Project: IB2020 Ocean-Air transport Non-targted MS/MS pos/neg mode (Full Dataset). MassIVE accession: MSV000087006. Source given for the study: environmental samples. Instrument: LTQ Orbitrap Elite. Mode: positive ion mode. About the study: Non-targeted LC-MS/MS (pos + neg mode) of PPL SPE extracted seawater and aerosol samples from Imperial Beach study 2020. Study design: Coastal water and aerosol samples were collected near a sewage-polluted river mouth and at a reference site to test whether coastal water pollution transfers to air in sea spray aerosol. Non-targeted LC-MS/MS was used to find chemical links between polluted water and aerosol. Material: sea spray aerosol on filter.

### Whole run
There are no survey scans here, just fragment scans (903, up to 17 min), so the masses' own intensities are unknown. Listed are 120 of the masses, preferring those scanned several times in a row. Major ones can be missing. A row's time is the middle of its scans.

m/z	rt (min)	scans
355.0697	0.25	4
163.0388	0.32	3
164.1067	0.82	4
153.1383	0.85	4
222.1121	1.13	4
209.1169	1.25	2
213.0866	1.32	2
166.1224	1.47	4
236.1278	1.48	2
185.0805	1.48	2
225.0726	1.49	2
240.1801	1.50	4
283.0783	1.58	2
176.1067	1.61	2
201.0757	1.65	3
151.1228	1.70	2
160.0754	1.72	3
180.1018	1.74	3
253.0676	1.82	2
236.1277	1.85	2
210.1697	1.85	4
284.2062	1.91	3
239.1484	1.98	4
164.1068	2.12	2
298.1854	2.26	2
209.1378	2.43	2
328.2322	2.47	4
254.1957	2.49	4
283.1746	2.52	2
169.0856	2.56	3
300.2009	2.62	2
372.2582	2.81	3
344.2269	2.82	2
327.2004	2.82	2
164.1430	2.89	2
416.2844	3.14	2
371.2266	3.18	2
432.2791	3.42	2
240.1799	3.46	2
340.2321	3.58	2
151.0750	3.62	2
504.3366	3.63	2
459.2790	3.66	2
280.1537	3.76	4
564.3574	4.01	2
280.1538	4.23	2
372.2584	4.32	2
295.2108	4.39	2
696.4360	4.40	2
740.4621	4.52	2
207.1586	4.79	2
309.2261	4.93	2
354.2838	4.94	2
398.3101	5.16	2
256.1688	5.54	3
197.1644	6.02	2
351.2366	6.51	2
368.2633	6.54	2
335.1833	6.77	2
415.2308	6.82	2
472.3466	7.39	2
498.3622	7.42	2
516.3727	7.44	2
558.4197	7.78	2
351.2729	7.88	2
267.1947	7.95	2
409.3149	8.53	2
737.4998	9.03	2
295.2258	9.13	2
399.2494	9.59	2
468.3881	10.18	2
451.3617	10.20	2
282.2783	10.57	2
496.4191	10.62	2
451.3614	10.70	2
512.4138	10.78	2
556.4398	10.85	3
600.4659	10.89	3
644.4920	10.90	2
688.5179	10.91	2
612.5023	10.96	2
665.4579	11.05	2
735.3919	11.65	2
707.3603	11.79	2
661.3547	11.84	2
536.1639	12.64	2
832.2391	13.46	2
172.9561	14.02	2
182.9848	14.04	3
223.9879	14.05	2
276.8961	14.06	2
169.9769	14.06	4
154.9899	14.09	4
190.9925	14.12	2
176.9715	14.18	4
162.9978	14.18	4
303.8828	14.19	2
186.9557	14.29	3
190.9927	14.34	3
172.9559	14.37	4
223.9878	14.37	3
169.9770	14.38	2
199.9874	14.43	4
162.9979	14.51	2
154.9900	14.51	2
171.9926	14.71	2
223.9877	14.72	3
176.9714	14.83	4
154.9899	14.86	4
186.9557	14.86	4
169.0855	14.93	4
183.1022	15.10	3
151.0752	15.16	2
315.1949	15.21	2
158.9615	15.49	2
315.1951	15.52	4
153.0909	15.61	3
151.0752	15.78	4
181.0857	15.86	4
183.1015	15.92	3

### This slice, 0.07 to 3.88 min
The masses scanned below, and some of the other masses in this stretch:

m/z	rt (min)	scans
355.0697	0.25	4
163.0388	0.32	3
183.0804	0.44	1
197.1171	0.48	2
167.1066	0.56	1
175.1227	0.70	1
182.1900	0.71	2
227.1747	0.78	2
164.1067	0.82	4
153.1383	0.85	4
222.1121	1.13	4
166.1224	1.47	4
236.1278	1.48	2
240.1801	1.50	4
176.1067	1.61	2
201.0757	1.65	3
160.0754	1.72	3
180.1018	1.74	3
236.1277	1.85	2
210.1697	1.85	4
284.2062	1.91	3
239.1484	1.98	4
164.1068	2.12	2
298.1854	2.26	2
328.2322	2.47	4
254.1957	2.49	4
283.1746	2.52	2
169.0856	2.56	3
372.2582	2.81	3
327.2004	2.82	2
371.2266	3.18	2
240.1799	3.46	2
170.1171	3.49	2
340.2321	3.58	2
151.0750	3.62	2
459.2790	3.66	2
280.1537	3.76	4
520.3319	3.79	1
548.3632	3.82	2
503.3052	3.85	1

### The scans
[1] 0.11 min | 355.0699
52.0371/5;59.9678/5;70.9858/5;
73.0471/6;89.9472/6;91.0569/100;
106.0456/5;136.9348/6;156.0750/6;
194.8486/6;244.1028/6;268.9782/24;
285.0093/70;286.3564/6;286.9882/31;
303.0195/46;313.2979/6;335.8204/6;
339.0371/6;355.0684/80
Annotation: Reads as siloxane background ion. This scan alone may not settle the call. Estimated probability 0.91.

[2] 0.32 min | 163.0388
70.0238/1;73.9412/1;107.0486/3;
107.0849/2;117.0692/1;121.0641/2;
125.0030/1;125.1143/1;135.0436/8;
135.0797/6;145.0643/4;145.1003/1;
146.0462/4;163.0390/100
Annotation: Best ion formula, uncertain: C9H7O3+. May be an in-source fragment.

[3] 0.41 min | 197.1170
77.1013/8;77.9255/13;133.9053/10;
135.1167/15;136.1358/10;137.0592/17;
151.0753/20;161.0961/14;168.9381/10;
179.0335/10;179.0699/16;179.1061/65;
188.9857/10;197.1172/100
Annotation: [M+H]+ of C11H16O3; best candidate, uncertain: Loliolide, CC1(C)CC(O)CC2(C)OC(=O)C=C12. This scan alone may not settle the call. Estimated probability 0.63.
Chance of each structure for C11H16O3 [M+H]+:
  Loliolide, CC1(C)CC(O)CC2(C)OC(=O)C=C12 (63%)
  not listed (37%)
Peak formulas, by exact mass:
  197.1172 = precursor
  179.1061 = C11H15O2+ loss of H2O
  161.0961 = C11H13O+ loss of 2 H2O
  151.0753 = C9H11O2+ loss of C2H6O
  137.0592 = C8H9O2+ loss of C3H8O
  135.1167 = C10H15+ loss of CH2O3

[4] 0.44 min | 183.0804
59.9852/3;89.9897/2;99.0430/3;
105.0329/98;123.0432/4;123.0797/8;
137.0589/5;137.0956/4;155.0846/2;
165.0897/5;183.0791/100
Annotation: [M+H]+ of C13H10O, probably Benzophenone, O=C(c1ccccc1)c1ccccc1. Estimated probability 0.86. Class: Benzene and substituted derivatives.
Chance of each structure for C13H10O [M+H]+:
  Benzophenone, O=C(c1ccccc1)c1ccccc1 (86%)
  not listed (14%)
Peak formulas, by exact mass:
  183.0791 = precursor
  105.0329 = C7H5O+ benzoyl

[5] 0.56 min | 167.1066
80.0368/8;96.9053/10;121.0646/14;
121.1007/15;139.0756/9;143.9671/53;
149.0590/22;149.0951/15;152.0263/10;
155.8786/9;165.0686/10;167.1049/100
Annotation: Best ion formula, uncertain: C10H15O2+.

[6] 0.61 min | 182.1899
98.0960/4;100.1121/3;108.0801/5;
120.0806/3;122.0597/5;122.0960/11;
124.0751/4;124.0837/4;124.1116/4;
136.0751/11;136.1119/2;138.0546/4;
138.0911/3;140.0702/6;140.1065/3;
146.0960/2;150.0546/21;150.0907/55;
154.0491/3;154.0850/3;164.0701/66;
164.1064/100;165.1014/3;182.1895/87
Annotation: Best ion formula, uncertain: C12H24N+. This scan alone may not settle the call.

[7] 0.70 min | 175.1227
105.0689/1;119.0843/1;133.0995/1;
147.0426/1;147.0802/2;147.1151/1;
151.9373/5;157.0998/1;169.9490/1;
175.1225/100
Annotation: Best ion formula, uncertain: C11H15N2+. The call may need more than this one scan.

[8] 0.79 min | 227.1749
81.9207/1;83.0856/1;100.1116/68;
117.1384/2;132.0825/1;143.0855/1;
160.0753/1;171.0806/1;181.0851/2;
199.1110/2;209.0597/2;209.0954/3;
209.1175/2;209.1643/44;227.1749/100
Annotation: [M+H]+ of C12H22N2O2; best candidate, uncertain: 1,8-diazacyclotetradecane-2,7-dione, O=C1CCCCC(=O)NCCCCCCN1. Estimated probability 0.63.
Chance of each structure for C12H22N2O2 [M+H]+:
  1,8-diazacyclotetradecane-2,7-dione, O=C1CCCCC(=O)NCCCCCCN1 (63%)
  not listed (37%)
Peak formulas, by exact mass:
  227.1749 = precursor
  209.1643 = C12H21N2O+ loss of H2O
  100.1116 = C6H14N+

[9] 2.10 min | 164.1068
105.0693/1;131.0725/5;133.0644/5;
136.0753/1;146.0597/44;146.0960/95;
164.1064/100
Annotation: C10H14NO+; most likely C10H13NO as [M+H]+. No structure assigned. Estimated probability 0.95.
Chance of each structure for C10H13NO [M+H]+:
  Methcathinone, CNC(C)C(=O)c1ccccc1 (34%)
  not listed (66%)
Peak formulas, by exact mass:
  164.1064 = precursor
  146.0960 = C10H12N+ loss of H2O
  133.0644 = C9H9O+ loss of CH5N

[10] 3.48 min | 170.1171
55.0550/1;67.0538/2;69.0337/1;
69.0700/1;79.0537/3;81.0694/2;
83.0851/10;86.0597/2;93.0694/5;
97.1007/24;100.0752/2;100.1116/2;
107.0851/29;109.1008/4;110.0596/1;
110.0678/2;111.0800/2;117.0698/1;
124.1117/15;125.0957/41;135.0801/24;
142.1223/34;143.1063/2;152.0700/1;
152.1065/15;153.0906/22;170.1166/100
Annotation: Composition C9H16NO2+; not identified further. Estimated probability 1.00.
Peak formulas, by exact mass:
  170.1166 = precursor
  153.0906 = C9H13O2+ loss of NH3
  152.1065 = C9H14NO+ loss of H2O
  143.1063 = C8H15O2+ loss of HCN
  142.1223 = C8H16NO+ loss of CO
  135.0801 = C9H11O+ loss of H2O + NH3
  125.0957 = C8H13O+ loss of CH3NO
  124.1117 = C8H14N+ loss of CH2O2
  111.0800 = C7H11O+ loss of C2H5NO
  109.1008 = C8H13+ loss of CH3NO2
  107.0851 = C8H11+ loss of CH5NO2
  100.1116 = C6H14N+ loss of C3H2O2
  100.0752 = C5H10NO+ loss of C4H6O
  97.1007 = C7H13+ loss of C2H3NO2
  93.0694 = C7H9+ loss of C2H7NO2
  86.0597 = C4H8NO+ loss of C5H8O
  83.0851 = C6H11+ loss of C3H5NO2
  81.0694 = C6H9+ loss of C3H7NO2
  79.0537 = C6H7+ loss of C3H9NO2
  67.0538 = C5H7+

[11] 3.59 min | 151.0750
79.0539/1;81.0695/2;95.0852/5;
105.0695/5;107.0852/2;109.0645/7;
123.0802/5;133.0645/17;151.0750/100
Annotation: Composition C9H11O2+; not identified further. Estimated probability 1.00.
Peak formulas, by exact mass:
  151.0750 = precursor
  133.0645 = C9H9O+ loss of H2O
  123.0802 = C8H11O+ loss of CO
  109.0645 = C7H9O+ loss of C2H2O
  107.0852 = C8H11+ loss of CO2
  105.0695 = C8H9+ loss of CH2O2
  95.0852 = C7H11+ loss of C2O2
  81.0695 = C6H9+ loss of C3H2O2
  79.0539 = C6H7+ loss of C3H4O2

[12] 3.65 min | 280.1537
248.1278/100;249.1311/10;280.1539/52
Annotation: Composition C15H22NO4+; not identified further. Estimated probability 0.96.
Peak formulas, by exact mass:
  280.1539 = precursor
  248.1278 = C14H18NO3+ loss of CH4O

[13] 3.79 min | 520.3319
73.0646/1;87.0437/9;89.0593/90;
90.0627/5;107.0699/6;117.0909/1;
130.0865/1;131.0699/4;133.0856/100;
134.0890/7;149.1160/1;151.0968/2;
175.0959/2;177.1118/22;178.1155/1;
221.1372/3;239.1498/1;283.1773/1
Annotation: Neutral formula C22H46O12 ([M+NH4]+); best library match undecaethylene glycol, SMILES OCCOCCOCCOCCOCCOCCOCCOCCOCCOCCOCCO. Class: Organic oxygen compounds / Organooxygen compounds.
Peak formulas, by exact mass:
  221.1372 = C10H21O5+ (*CCOCCOCCOCCOCCO)
  177.1118 = C8H17O4+ (*CCOCCOCCOCCO)
  175.0959 = C8H15O4+
  133.0856 = C6H13O3+ (*CCOCCOCCO)
  131.0699 = C6H11O3+
  89.0593 = C4H9O2+ (*CCOCCO)
  87.0437 = C4H7O2+
  73.0646 = C4H9O+

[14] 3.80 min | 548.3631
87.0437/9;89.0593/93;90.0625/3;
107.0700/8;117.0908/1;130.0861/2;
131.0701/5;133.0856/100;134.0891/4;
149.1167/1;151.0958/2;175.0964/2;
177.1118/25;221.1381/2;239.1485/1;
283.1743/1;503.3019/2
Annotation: C24H54NO12+; most likely C24H50O12 as [M+NH4]+. No structure assigned. Estimated probability 0.95. Class: Organooxygen compounds.
Chance of each structure for C24H50O12 [M+NH4]+:
  CCOCCOCCOCCOCCOCCOCCOCCOCCOCCOCCOCCO (in silico) (13%)
  not listed (87%)
Peak formulas, by exact mass:
  177.1118 = C8H17O4+
  133.0856 = C6H13O3+
  131.0701 = C6H11O3+
  107.0700 = C4H11O3+
  89.0593 = C4H9O2+
  87.0437 = C4H7O2+

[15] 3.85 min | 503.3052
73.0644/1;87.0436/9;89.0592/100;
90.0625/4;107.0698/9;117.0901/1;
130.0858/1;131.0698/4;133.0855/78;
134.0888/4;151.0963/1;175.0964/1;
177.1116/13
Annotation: Comes out with scan 13, and together they fit one molecule, C22H46O12, as [M+NH4]+ there and [M+H]+ here. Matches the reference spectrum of undecaethylene glycol. Formula C22H46O12, ion [M+H]+, structure OCCOCCOCCOCCOCCOCCOCCOCCOCCOCCOCCO.
Peak formulas, by exact mass:
  177.1116 = C8H17O4+ (*CCOCCOCCOCCO)
  175.0964 = C8H15O4+
  133.0855 = C6H13O3+ (*CCOCCOCCO)
  131.0698 = C6H11O3+
  117.0901 = C6H13O2+
  107.0698 = C4H11O3+ (*OCCOCCO)
  89.0592 = C4H9O2+ (*CCOCCO)
  87.0436 = C4H7O2+

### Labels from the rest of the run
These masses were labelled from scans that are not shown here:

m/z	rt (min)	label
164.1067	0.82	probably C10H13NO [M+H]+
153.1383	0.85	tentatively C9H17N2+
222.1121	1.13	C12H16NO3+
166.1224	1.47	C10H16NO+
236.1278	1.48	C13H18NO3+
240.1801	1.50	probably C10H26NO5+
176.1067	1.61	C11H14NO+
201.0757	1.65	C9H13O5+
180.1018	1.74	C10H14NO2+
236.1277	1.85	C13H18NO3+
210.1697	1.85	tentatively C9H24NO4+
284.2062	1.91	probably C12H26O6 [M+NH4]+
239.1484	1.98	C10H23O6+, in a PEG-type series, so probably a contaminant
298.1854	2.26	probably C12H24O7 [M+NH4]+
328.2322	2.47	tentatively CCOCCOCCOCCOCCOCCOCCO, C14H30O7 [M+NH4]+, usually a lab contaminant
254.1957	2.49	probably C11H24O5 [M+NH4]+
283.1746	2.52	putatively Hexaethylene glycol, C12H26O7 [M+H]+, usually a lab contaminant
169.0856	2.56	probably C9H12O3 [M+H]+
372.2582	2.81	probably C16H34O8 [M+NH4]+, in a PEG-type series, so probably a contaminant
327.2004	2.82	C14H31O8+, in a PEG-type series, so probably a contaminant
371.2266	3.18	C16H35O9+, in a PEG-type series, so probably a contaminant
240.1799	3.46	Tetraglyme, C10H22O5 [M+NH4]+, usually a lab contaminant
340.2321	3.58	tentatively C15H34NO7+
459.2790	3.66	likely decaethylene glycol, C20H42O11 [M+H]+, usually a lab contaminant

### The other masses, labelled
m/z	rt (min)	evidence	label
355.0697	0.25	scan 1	probably a siloxane background ion
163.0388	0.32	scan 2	tentatively C9H7O3+
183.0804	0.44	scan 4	likely Benzophenone, C13H10O [M+H]+, usually a lab contaminant
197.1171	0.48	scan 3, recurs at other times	tentatively Loliolide, C11H16O3 [M+H]+ (perhaps background, or a peak's tail)
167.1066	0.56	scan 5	tentatively C10H15O2+
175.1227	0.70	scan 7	tentatively C11H15N2+
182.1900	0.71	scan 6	tentatively C12H24N+
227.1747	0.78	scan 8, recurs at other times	tentatively 1,8-diazacyclotetradecane-2,7-dione, C12H22N2O2 [M+H]+, usually a lab contaminant (perhaps background, or a peak's tail)
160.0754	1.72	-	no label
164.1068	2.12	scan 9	probably C10H13NO [M+H]+
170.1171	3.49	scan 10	C9H16NO2+
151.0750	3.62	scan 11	C9H11O2+
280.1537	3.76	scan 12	C15H22NO4+
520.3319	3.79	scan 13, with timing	probably [M+NH4]+ of the molecule that gives 503.3052 (putatively undecaethylene glycol), usually a lab contaminant
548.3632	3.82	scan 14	probably C24H50O12 [M+NH4]+, in a PEG-type series, so probably a contaminant
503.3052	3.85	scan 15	putatively undecaethylene glycol, C22H46O12 [M+H]+, usually a lab contaminant

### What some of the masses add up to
- At 3.85 min, 2 masses probably come from one molecule, putatively undecaethylene glycol (C22H46O12), usually a lab contaminant: 503.3052 [M+H]+ and 520.3319 [M+NH4]+.